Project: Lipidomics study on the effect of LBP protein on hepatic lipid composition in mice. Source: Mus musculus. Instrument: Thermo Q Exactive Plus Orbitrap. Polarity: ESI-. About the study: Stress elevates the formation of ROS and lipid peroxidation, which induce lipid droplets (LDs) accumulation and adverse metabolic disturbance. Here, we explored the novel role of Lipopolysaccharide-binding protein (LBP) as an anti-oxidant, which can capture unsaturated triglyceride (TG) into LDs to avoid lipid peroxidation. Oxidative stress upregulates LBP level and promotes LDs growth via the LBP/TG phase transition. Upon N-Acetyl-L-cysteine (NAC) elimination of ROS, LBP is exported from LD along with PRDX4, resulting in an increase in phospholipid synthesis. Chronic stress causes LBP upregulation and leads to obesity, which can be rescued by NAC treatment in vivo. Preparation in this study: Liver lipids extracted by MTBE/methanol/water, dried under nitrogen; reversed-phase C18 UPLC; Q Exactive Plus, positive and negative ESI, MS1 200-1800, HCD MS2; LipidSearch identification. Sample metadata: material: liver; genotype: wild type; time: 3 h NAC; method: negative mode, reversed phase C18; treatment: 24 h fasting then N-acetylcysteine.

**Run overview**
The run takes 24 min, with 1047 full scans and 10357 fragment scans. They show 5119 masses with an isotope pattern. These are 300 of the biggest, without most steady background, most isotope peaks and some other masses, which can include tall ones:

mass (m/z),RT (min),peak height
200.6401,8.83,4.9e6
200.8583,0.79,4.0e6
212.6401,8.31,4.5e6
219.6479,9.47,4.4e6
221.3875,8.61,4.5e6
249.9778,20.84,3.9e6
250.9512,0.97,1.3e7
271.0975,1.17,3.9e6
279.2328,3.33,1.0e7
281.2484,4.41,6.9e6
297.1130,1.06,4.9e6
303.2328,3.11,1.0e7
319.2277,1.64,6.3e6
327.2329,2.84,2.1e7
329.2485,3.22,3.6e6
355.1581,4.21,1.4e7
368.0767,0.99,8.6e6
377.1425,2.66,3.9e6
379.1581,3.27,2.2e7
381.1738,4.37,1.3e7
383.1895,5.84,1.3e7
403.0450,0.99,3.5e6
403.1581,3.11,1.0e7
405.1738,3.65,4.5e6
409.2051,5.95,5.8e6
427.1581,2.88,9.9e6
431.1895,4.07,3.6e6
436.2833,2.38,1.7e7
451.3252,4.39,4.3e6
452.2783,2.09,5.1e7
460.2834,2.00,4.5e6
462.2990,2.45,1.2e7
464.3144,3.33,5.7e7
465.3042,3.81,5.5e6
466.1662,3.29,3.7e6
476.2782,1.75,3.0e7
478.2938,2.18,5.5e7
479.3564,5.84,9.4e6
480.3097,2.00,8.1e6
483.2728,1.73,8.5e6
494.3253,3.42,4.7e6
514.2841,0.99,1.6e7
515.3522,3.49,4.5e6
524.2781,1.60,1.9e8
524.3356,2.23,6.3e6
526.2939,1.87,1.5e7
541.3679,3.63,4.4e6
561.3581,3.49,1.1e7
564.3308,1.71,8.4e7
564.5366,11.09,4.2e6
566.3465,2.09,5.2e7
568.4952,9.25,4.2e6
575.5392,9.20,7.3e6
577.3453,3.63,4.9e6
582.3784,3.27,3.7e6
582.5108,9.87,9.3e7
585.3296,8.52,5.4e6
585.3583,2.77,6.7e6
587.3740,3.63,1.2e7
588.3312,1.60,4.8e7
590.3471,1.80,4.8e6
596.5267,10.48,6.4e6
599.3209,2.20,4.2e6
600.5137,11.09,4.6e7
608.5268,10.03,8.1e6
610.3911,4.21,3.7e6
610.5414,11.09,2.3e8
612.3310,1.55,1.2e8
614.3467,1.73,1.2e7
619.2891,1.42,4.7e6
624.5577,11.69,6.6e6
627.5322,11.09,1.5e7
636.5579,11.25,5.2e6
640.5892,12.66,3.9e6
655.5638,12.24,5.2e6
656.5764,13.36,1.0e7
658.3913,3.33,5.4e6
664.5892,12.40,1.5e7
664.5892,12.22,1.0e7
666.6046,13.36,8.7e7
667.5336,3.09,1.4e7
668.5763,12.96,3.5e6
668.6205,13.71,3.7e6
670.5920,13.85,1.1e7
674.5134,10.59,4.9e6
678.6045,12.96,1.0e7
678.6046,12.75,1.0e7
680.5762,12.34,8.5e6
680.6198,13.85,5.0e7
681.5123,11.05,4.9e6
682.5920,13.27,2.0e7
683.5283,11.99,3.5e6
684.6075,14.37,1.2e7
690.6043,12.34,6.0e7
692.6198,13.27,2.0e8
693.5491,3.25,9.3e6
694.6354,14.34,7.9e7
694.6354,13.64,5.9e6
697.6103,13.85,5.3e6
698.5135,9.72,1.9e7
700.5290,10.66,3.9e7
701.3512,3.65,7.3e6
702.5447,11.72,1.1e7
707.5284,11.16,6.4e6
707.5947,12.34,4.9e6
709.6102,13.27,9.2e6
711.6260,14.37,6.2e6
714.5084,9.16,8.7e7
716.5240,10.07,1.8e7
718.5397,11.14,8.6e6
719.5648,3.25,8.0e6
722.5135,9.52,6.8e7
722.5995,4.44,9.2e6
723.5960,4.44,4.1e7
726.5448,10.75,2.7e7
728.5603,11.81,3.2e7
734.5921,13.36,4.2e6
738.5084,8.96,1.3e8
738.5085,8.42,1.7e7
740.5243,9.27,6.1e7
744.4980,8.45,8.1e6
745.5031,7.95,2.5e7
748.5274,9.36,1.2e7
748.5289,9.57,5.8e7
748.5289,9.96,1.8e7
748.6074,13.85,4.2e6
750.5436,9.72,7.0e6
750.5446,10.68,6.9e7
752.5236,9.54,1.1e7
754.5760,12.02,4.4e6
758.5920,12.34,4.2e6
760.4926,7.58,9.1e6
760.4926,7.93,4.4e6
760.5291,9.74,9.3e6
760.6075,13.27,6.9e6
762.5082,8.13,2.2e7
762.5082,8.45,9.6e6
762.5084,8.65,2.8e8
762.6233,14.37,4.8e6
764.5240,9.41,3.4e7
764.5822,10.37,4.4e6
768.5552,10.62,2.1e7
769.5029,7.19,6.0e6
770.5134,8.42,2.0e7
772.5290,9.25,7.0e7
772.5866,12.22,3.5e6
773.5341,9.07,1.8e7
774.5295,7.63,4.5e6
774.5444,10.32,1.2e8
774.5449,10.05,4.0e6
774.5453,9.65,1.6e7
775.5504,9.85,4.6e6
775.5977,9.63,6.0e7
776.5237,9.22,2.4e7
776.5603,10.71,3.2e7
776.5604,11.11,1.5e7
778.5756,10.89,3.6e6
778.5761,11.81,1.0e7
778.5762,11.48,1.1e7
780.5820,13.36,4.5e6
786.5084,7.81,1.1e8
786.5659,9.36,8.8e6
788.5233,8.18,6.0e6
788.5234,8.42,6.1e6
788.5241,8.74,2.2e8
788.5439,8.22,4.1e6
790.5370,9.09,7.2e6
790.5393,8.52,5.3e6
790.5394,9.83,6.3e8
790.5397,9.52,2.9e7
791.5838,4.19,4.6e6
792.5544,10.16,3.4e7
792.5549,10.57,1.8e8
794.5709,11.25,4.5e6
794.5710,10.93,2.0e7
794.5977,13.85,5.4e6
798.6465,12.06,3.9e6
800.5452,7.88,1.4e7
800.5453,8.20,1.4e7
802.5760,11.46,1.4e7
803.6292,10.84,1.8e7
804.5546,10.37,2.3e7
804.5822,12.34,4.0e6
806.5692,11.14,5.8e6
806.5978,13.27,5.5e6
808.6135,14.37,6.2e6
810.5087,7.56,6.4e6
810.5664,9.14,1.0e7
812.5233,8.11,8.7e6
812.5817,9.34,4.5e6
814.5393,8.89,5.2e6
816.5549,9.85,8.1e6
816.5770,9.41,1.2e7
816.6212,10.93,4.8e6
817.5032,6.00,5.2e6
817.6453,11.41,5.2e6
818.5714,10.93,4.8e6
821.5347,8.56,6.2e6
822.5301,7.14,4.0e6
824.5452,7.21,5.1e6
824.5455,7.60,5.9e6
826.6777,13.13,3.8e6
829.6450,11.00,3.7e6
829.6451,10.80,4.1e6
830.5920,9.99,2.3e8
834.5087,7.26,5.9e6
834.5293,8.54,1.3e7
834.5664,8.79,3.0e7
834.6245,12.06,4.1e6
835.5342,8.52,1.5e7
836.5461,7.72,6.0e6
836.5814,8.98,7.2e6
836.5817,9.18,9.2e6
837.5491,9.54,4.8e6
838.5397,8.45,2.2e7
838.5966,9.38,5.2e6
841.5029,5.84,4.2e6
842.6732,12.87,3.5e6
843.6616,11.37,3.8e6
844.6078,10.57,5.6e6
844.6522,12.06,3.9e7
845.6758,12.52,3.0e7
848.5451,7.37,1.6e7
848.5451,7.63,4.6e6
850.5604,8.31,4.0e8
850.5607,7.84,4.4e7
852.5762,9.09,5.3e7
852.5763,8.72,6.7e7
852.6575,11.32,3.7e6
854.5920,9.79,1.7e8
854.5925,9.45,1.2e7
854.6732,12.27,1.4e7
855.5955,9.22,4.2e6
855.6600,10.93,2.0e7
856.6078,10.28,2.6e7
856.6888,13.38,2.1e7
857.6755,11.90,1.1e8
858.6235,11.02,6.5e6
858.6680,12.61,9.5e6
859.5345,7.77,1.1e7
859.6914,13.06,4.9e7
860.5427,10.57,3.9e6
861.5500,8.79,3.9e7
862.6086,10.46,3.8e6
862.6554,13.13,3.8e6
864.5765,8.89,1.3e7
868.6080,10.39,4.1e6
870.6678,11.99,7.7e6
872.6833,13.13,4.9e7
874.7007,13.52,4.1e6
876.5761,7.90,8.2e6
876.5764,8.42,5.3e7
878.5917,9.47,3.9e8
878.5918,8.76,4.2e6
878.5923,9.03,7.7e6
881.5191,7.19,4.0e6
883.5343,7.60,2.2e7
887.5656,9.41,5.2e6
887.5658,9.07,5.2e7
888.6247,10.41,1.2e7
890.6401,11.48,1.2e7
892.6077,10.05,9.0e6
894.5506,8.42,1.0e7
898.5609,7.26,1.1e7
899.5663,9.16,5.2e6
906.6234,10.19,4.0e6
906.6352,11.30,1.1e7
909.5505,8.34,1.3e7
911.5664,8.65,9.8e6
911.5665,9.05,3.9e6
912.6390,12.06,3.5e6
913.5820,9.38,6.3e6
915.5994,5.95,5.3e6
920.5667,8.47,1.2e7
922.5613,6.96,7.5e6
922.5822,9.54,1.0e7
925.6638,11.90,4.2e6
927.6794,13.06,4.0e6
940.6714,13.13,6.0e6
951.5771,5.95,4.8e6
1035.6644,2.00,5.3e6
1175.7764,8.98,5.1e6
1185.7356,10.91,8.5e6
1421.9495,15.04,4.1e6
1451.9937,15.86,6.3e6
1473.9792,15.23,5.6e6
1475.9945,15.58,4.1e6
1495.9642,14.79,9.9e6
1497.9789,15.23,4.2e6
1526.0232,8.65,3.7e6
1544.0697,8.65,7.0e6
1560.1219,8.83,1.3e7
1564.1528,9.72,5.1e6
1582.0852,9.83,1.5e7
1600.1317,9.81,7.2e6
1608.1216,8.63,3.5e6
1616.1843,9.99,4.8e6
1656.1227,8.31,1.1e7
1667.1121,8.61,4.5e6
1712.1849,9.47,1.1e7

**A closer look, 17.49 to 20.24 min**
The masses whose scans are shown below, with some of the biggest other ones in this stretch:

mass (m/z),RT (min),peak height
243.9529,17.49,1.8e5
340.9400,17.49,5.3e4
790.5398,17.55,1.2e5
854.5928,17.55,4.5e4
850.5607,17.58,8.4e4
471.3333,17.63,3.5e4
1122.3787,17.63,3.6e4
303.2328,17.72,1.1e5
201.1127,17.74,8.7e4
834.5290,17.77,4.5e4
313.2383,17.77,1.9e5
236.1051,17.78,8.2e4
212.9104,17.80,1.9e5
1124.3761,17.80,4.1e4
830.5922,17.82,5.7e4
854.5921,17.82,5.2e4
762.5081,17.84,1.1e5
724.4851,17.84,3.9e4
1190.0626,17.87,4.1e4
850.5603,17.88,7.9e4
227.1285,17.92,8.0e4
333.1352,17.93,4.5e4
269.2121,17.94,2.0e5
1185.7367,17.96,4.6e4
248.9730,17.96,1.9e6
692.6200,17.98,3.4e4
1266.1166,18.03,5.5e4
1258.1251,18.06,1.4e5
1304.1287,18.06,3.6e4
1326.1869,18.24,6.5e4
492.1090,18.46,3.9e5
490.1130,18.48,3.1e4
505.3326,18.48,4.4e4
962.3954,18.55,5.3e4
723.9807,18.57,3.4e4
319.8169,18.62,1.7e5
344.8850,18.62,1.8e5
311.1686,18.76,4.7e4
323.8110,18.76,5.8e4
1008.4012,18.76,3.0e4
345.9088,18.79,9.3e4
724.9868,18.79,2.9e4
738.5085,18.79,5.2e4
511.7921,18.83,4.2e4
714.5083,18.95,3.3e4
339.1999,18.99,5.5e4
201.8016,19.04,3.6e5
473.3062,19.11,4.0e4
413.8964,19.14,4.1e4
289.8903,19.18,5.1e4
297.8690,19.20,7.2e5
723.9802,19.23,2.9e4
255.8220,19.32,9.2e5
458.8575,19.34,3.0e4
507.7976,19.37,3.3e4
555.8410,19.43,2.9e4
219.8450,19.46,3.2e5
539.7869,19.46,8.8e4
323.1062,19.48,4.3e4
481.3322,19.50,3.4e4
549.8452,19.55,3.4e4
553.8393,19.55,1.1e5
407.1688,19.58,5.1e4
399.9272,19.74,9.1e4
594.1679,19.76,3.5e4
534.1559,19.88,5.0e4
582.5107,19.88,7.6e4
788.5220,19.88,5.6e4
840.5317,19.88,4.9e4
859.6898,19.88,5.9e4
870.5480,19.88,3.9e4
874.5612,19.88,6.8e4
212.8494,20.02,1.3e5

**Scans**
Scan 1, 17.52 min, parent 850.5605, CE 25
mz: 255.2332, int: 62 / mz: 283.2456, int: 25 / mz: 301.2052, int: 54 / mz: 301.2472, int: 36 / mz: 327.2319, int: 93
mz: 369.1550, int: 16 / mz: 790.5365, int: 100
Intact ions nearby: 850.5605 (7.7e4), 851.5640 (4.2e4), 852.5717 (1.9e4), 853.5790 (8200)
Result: [M+HCOO]- of PC 16:0_22:6, C46H80NO8P (rule-based lipid annotation).
Peaks: m/z 255.2332 C16H31O2- | m/z 301.2052 C19H27NO2-• | m/z 327.2319 C22H31O2- | m/z 790.5365 C45H77NO8P- (C2H4O2 lost)

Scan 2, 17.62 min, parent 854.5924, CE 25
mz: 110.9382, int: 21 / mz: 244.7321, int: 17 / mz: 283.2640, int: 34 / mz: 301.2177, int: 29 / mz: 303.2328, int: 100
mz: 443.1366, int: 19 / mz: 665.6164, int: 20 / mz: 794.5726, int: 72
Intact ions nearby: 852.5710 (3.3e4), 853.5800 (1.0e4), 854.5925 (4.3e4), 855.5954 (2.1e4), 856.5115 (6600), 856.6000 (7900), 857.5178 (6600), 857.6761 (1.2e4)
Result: Lipid: PC 18:0_20:4 (C46H84NO8P, [M+HCOO]-).
Peaks: m/z 283.2640 C18H35O2- | m/z 301.2177 C20H29O2- | m/z 303.2328 C20H31O2-

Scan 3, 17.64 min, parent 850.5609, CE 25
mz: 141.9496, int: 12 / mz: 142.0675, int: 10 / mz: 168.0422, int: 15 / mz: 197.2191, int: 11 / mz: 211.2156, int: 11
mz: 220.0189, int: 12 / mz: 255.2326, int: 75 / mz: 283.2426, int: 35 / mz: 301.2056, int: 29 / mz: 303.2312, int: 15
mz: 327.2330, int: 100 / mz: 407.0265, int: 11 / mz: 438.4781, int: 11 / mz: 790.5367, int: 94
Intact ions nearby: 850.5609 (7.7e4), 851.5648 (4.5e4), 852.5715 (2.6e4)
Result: PC 16:0_22:6, C46H80NO8P, [M+HCOO]-; phosphatidylcholine by its class-specific fragments. Double-bond positions are not determined.
Peaks: m/z 168.0422 C4H11NO4P- | m/z 255.2326 C16H31O2- | m/z 283.2426 C21H31- | m/z 327.2330 C22H31O2- | m/z 790.5367 C45H77NO8P- (C2H4O2 lost)

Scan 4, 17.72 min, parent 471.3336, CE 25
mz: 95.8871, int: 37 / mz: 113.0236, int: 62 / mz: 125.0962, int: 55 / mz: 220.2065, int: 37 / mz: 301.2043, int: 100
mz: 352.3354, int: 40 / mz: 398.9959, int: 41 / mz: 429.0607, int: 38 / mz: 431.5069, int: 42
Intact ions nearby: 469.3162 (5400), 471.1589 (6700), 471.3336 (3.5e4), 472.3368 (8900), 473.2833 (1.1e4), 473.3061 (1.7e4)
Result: Composition C26H47O7-; not identified further. This scan alone may not settle the call.

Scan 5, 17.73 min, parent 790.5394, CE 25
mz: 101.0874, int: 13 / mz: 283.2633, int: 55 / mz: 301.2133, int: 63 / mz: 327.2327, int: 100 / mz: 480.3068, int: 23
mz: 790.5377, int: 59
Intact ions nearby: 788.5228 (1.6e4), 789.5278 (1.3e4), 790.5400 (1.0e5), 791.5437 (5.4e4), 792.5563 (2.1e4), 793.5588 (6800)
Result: Likely formula C45H78NO8P ([M-H]-, ion C45H77NO8P-). Estimated probability 0.89.
Peaks: m/z 283.2633 C18H35O2- | m/z 327.2327 C22H31O2- | m/z 790.5377 C45H77NO8P- precursor

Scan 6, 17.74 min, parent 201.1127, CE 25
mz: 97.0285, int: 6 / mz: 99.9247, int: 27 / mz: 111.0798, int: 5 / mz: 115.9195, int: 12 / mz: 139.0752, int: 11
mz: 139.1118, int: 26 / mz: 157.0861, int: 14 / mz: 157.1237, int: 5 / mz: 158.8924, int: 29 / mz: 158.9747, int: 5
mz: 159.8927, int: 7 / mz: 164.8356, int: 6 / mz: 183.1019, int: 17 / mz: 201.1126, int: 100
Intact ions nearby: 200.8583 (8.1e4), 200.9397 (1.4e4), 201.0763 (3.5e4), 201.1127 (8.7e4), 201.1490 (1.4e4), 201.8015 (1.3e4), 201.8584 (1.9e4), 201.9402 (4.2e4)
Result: Likely formula C10H18O4 ([M-H]-, ion C10H17O4-). The spectrum may be mixed.

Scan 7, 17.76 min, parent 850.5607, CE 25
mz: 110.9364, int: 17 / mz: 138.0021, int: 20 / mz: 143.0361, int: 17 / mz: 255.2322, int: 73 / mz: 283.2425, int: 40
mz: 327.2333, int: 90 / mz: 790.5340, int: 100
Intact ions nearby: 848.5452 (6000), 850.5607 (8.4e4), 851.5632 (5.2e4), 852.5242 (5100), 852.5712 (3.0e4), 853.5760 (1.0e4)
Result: Fragments are those of a phosphatidylcholine. Mass fits PC 16:0_22:6, C46H80NO8P, as [M+HCOO]-. Chain lengths come from the fragments; sn-positions and double-bond positions are open.
Peaks: m/z 255.2322 C16H31O2- | m/z 283.2425 C21H31- | m/z 327.2333 C22H31O2-

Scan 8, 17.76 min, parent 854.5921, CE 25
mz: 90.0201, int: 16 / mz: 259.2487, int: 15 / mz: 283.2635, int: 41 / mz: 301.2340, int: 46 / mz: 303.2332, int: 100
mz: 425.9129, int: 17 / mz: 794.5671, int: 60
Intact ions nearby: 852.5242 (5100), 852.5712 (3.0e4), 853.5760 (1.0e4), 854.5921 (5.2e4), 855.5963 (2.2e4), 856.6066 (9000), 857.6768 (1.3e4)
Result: Level 3: PC 18:0_20:4 | C46H84NO8P | [M+HCOO]-. Chain lengths come from the fragments; sn-positions and double-bond positions are open.
Peaks: m/z 90.0201 C2H4NO3- | m/z 283.2635 C18H35O2- | m/z 303.2332 C20H31O2-

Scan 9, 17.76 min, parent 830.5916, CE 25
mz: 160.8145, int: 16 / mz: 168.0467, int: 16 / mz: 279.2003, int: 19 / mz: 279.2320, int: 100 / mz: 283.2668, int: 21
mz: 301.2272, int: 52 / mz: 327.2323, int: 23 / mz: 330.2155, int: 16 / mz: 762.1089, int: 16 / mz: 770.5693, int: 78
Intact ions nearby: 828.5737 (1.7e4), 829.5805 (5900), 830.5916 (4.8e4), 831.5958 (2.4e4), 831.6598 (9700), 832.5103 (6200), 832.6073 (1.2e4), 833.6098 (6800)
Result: Likely formula C44H84NO8P ([M+HCOO]-, ion C45H85NO10P-). Estimated probability 0.92.
Peaks: m/z 279.2320 C18H31O2- | m/z 327.2323 C22H31O2- | m/z 770.5693 C43H81NO8P- (C2H4O2 lost)

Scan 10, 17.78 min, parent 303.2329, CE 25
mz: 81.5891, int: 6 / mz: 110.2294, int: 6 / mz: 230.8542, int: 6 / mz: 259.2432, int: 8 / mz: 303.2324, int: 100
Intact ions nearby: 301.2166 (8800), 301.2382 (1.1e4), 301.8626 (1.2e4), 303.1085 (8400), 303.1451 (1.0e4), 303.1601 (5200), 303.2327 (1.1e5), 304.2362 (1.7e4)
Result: Composition C20H31O2-; not identified further. This scan alone may not settle the call.

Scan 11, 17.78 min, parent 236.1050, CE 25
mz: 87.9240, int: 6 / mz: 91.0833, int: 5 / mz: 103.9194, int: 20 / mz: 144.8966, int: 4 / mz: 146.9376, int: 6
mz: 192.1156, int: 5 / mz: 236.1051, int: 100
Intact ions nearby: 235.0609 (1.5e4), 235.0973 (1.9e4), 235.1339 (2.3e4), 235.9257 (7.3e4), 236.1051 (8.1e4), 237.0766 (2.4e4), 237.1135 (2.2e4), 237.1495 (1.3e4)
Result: Reads as inorganic or metal-containing ion. Estimated probability 0.80. The spectrum may be mixed.

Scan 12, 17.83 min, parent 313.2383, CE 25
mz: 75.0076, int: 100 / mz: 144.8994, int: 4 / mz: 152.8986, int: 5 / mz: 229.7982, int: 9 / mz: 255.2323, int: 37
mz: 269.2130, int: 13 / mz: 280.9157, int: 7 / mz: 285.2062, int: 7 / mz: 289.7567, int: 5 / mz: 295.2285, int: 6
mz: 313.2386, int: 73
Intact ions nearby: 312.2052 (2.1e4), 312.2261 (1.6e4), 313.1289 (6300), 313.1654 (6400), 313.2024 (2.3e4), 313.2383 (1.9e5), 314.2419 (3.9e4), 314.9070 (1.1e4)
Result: Likely formula C18H34O4 ([M-H]-, ion C18H33O4-).

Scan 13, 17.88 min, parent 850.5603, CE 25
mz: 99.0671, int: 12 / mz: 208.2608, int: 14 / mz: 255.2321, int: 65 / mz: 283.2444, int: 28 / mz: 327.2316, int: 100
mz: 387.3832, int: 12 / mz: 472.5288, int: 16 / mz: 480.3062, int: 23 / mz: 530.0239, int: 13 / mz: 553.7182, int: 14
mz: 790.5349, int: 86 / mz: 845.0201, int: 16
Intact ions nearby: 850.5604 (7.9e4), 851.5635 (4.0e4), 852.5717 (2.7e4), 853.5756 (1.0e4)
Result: Lipid: PC 16:0_22:6 (C46H80NO8P, [M+HCOO]-). Chain lengths come from the fragments; sn-positions and double-bond positions are open.
Peaks: m/z 255.2321 C16H31O2- | m/z 387.3832 C24H51O3-

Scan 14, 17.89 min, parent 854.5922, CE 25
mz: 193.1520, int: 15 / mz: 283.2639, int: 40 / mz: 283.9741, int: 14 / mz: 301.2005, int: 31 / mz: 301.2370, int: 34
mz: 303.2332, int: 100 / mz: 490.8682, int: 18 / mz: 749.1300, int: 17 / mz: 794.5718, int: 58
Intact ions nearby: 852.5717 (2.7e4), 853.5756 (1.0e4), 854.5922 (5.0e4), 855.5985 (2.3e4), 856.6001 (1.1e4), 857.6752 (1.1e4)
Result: Fragments are those of a phosphatidylcholine. Mass fits PC 18:0_20:4, C46H84NO8P, as [M+HCOO]-. Double-bond positions are not determined.
Peaks: m/z 283.2639 C18H35O2- | m/z 303.2332 C20H31O2- | m/z 794.5718 C45H81NO8P- (C2H4O2 lost)

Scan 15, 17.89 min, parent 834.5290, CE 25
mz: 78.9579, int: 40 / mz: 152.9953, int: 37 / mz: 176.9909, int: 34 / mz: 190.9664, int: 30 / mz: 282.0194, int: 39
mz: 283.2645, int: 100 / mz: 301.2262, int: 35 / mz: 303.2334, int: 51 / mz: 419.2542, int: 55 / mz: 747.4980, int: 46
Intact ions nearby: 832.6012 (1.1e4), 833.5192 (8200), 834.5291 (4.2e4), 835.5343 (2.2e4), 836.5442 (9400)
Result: Composition C46H77NO10P-; not identified further. Estimated probability 1.00.
Peaks: m/z 152.9953 C3H6O5P- | m/z 176.9909 C4H3NO7-• | m/z 283.2645 C18H35O2- | m/z 303.2334 C20H31O2- | m/z 747.4980 C43H72O8P- (C3H5NO2 lost)

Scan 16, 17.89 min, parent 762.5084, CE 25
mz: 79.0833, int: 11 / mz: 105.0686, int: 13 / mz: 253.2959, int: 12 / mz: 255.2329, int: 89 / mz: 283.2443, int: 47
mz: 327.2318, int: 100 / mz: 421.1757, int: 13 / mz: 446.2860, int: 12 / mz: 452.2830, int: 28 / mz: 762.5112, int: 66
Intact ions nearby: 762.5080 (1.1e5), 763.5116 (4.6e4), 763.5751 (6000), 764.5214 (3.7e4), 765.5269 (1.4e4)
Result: Likely formula C43H74NO8P ([M-H]-, ion C43H73NO8P-). Estimated probability 0.98.
Peaks: m/z 255.2329 C16H31O2- | m/z 327.2318 C22H31O2- | m/z 762.5112 C43H73NO8P- precursor

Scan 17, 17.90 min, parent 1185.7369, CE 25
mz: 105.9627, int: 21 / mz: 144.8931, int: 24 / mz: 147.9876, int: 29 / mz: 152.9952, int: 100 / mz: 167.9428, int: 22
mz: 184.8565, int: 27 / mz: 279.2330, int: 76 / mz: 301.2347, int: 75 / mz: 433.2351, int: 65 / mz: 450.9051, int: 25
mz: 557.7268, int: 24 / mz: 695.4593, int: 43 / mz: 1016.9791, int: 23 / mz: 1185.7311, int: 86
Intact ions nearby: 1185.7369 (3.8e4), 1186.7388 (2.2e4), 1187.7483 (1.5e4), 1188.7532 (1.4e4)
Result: Likely formula C63H112O16P2 ([M-H]-, ion C63H111O16P2-). This scan alone may not settle the call. Estimated probability 0.75.
Peaks: m/z 152.9952 C3H6O5P- | m/z 279.2330 C18H31O2- | m/z 433.2351 C21H38O7P- | m/z 695.4593 C35H67O13- | m/z 1185.7311 C63H111O16P2- precursor
Possible structures for C63H112O16P2 [M-H]- (probability): CCCCCC=CCC=CCCCCCCCC(=O)OCC(O)COP(=O)(O)OCC(O)COP(=O)(O)OCC(COC(=O)CCCCCCCC=CCC=CCCCCC)OC(=O)CCCCCCCC=CCC=CCCCCC, p=28% | CCC=CCC=CCC=CCCCCCCCC(=O)OC(COC(=O)CCCCCCCCCC=CCCCCCC)COP(=O)(O)OCC(O)COP(=O)(O)OCC(O)COC(=O)CCCCCCCC=CCC=CCCCCC, p=3% | 1,2,2'-trilinoleoyl-,1'-monolysocardiolipin, CCCCCC=CCC=CCCCCCCCC(=O)OCC(COP(=O)(O)OCC(O)COP(=O)(O)OCC(CO)OC(=O)CCCCCCCC=CCC=CCCCCC)OC(=O)CCCCCCCC=CCC=CCCCCC, p=3% | something else, p=66%

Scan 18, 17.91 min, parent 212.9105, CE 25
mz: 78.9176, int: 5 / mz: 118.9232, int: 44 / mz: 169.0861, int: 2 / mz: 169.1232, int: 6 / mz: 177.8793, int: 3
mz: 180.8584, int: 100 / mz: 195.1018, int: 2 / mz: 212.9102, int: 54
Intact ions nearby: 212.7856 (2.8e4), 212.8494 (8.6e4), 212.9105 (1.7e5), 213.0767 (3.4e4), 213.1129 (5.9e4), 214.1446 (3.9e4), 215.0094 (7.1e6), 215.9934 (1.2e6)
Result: Reads as inorganic or metal-containing ion. Estimated probability 0.80. The spectrum may be mixed.

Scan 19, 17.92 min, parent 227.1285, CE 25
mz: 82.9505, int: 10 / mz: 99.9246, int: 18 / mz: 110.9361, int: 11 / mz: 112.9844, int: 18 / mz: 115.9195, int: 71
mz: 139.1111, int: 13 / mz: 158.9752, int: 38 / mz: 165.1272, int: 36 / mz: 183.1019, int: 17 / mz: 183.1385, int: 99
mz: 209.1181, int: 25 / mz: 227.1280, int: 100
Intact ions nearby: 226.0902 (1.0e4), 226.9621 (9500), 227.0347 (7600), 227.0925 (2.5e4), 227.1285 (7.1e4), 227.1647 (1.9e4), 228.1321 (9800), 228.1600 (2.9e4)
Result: A weak lead: FA 12:2;O2, C12H20O4, [M-H]-. The spectrum may be mixed.

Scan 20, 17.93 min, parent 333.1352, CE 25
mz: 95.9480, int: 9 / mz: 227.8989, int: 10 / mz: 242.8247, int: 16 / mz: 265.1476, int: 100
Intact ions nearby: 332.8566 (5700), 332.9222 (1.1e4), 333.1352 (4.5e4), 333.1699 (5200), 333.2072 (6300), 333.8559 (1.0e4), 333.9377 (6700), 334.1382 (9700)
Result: Likely Dodecyl sulfate, CCCCCCCCCCCCOS(=O)(=O)O or a close isomer (C12H26O4S, [M-H+HCOONa]-). This ion alone may not settle the call. Estimated probability 0.71.
Peaks: m/z 265.1476 C12H25O4S- (CHNaO2 lost)

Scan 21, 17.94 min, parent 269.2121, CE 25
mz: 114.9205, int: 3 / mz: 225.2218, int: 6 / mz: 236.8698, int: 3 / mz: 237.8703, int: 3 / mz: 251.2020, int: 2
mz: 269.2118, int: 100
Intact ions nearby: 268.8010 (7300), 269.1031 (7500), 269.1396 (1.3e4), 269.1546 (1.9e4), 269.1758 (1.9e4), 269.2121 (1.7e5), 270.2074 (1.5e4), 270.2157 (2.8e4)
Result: Composition C16H29O3-; not identified further. Estimated probability 0.93.
Peaks: m/z 225.2218 C15H29O- (CO2 lost) | m/z 251.2020 C16H27O2- (H2O lost) | m/z 269.2118 C16H29O3- precursor

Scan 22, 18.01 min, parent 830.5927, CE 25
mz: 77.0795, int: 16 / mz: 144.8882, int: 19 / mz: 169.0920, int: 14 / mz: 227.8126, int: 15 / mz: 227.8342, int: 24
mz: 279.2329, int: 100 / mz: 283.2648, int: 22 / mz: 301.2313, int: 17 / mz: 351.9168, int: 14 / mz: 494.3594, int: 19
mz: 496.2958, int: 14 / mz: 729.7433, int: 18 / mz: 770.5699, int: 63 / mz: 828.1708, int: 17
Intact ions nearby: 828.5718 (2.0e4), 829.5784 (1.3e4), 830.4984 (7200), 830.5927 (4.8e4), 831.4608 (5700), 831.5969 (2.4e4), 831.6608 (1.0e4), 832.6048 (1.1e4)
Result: phosphatidylcholine; PC 18:0_18:2; C44H84NO8P; [M+HCOO]-.
Peaks: m/z 279.2329 C18H31O2- | m/z 283.2648 C18H35O2- | m/z 494.3594 C29H50O6-• | m/z 496.2958 C27H45O6P-• | m/z 770.5699 C43H81NO8P- (C2H4O2 lost)

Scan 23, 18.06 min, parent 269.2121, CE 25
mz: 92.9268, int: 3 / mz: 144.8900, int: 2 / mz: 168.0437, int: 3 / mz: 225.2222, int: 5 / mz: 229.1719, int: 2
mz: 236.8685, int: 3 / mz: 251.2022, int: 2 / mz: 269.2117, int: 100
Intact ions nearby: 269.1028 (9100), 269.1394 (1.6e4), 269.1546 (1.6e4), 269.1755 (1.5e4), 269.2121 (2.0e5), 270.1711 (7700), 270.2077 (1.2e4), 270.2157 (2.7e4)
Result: Composition C16H29O3-; not identified further.

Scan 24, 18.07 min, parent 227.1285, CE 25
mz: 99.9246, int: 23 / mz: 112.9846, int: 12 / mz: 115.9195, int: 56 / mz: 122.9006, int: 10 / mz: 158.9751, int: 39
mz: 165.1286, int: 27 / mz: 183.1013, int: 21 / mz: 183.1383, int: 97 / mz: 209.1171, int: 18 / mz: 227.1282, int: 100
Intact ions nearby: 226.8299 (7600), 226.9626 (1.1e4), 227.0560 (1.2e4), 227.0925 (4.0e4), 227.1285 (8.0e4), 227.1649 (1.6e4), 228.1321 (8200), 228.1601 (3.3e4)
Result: A weak lead: FA 12:2;O2, C12H20O4, [M-H]-. The spectrum may be mixed.

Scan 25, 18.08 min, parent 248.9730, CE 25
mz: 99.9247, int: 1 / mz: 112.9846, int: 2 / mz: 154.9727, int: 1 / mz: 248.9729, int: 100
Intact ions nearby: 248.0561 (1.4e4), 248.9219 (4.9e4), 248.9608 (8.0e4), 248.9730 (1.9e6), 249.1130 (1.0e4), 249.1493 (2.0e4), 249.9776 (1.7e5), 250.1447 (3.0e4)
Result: Reads as inorganic or metal-containing ion. This scan alone may not settle the call. Estimated probability 0.78.

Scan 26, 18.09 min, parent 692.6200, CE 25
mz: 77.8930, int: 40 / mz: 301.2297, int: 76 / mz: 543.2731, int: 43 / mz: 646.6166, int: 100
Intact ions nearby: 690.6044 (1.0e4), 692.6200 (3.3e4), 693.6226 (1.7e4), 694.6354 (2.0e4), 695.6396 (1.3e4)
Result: Tentative composition C43H82NO5-. Much of the strong signal is not assigned to this ion.

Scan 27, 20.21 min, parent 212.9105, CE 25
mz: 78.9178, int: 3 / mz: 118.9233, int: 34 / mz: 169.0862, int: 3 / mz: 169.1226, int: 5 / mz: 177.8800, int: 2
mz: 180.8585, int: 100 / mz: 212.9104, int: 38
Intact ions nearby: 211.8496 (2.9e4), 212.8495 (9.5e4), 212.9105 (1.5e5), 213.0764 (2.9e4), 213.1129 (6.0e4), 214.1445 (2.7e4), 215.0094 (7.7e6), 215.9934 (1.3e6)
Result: Reads as inorganic or metal-containing ion. Estimated probability 0.80. The spectrum may be mixed.

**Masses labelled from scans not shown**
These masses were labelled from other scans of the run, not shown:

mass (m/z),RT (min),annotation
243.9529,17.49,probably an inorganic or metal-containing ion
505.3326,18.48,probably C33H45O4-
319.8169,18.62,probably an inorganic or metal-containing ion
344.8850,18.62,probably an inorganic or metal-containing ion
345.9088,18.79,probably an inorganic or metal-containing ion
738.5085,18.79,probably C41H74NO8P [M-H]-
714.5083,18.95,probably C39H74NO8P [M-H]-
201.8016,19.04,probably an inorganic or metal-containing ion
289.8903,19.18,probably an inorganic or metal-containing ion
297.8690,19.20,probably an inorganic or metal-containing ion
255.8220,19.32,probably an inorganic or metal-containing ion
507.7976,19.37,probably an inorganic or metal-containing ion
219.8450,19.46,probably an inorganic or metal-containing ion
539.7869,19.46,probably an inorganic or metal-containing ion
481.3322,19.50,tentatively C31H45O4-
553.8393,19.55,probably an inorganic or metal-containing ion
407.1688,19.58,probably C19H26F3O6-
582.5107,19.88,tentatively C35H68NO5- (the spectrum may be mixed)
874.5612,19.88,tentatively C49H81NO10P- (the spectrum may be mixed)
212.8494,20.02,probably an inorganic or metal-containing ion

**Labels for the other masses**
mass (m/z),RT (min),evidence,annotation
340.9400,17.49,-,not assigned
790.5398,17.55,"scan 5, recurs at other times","probably C45H78NO8P [M-H]- (perhaps background, or a peak's tail)"
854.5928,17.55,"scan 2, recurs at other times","PC 18:0_20:4, C46H84NO8P [M+HCOO]- (perhaps background, or a peak's tail)"
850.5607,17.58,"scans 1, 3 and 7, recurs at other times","PC 16:0_22:6, C46H80NO8P [M+HCOO]- (perhaps background, or a peak's tail)"
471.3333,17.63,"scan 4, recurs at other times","probably C26H47O7- (perhaps background, or a peak's tail)"
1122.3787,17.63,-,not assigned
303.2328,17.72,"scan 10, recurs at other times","probably C20H31O2- (perhaps background, or a peak's tail)"
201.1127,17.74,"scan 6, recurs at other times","probably C10H18O4 [M-H]- (the spectrum may be mixed) (perhaps background, or a peak's tail)"
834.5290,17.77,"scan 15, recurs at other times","C46H77NO10P- (perhaps background, or a peak's tail)"
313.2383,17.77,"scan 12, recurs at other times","probably C18H34O4 [M-H]- (perhaps background, or a peak's tail)"
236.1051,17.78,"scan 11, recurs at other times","probably an inorganic or metal-containing ion (perhaps background, or a peak's tail)"
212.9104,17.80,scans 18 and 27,probably an inorganic or metal-containing ion
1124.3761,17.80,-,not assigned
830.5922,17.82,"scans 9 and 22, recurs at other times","PC 18:0_18:2, C44H84NO8P [M+HCOO]- (perhaps background, or a peak's tail)"
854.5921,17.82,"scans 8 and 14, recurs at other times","PC 18:0_20:4, C46H84NO8P [M+HCOO]- (perhaps background, or a peak's tail)"
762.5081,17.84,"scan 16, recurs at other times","probably C43H74NO8P [M-H]- (perhaps background, or a peak's tail)"
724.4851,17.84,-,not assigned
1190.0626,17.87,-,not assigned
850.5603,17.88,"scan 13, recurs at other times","PC 16:0_22:6, C46H80NO8P [M+HCOO]- (perhaps background, or a peak's tail)"
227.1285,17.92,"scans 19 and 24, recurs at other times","tentatively FA 12:2;O2, C12H20O4 [M-H]- (the spectrum may be mixed) (perhaps background, or a peak's tail)"
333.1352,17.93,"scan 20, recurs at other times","likely Dodecyl sulfate or an isomer, C12H26O4S [M-H+HCOONa]-, usually a lab contaminant (perhaps background, or a peak's tail)"
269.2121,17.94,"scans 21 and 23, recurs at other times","C16H29O3- (perhaps background, or a peak's tail)"
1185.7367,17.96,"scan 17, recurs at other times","probably C63H112O16P2 [M-H]- (perhaps background, or a peak's tail)"
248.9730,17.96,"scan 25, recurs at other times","probably an inorganic or metal-containing ion (perhaps background, or a peak's tail)"
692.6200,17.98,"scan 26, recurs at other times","tentatively C43H82NO5- (the spectrum may be mixed) (perhaps background, or a peak's tail)"
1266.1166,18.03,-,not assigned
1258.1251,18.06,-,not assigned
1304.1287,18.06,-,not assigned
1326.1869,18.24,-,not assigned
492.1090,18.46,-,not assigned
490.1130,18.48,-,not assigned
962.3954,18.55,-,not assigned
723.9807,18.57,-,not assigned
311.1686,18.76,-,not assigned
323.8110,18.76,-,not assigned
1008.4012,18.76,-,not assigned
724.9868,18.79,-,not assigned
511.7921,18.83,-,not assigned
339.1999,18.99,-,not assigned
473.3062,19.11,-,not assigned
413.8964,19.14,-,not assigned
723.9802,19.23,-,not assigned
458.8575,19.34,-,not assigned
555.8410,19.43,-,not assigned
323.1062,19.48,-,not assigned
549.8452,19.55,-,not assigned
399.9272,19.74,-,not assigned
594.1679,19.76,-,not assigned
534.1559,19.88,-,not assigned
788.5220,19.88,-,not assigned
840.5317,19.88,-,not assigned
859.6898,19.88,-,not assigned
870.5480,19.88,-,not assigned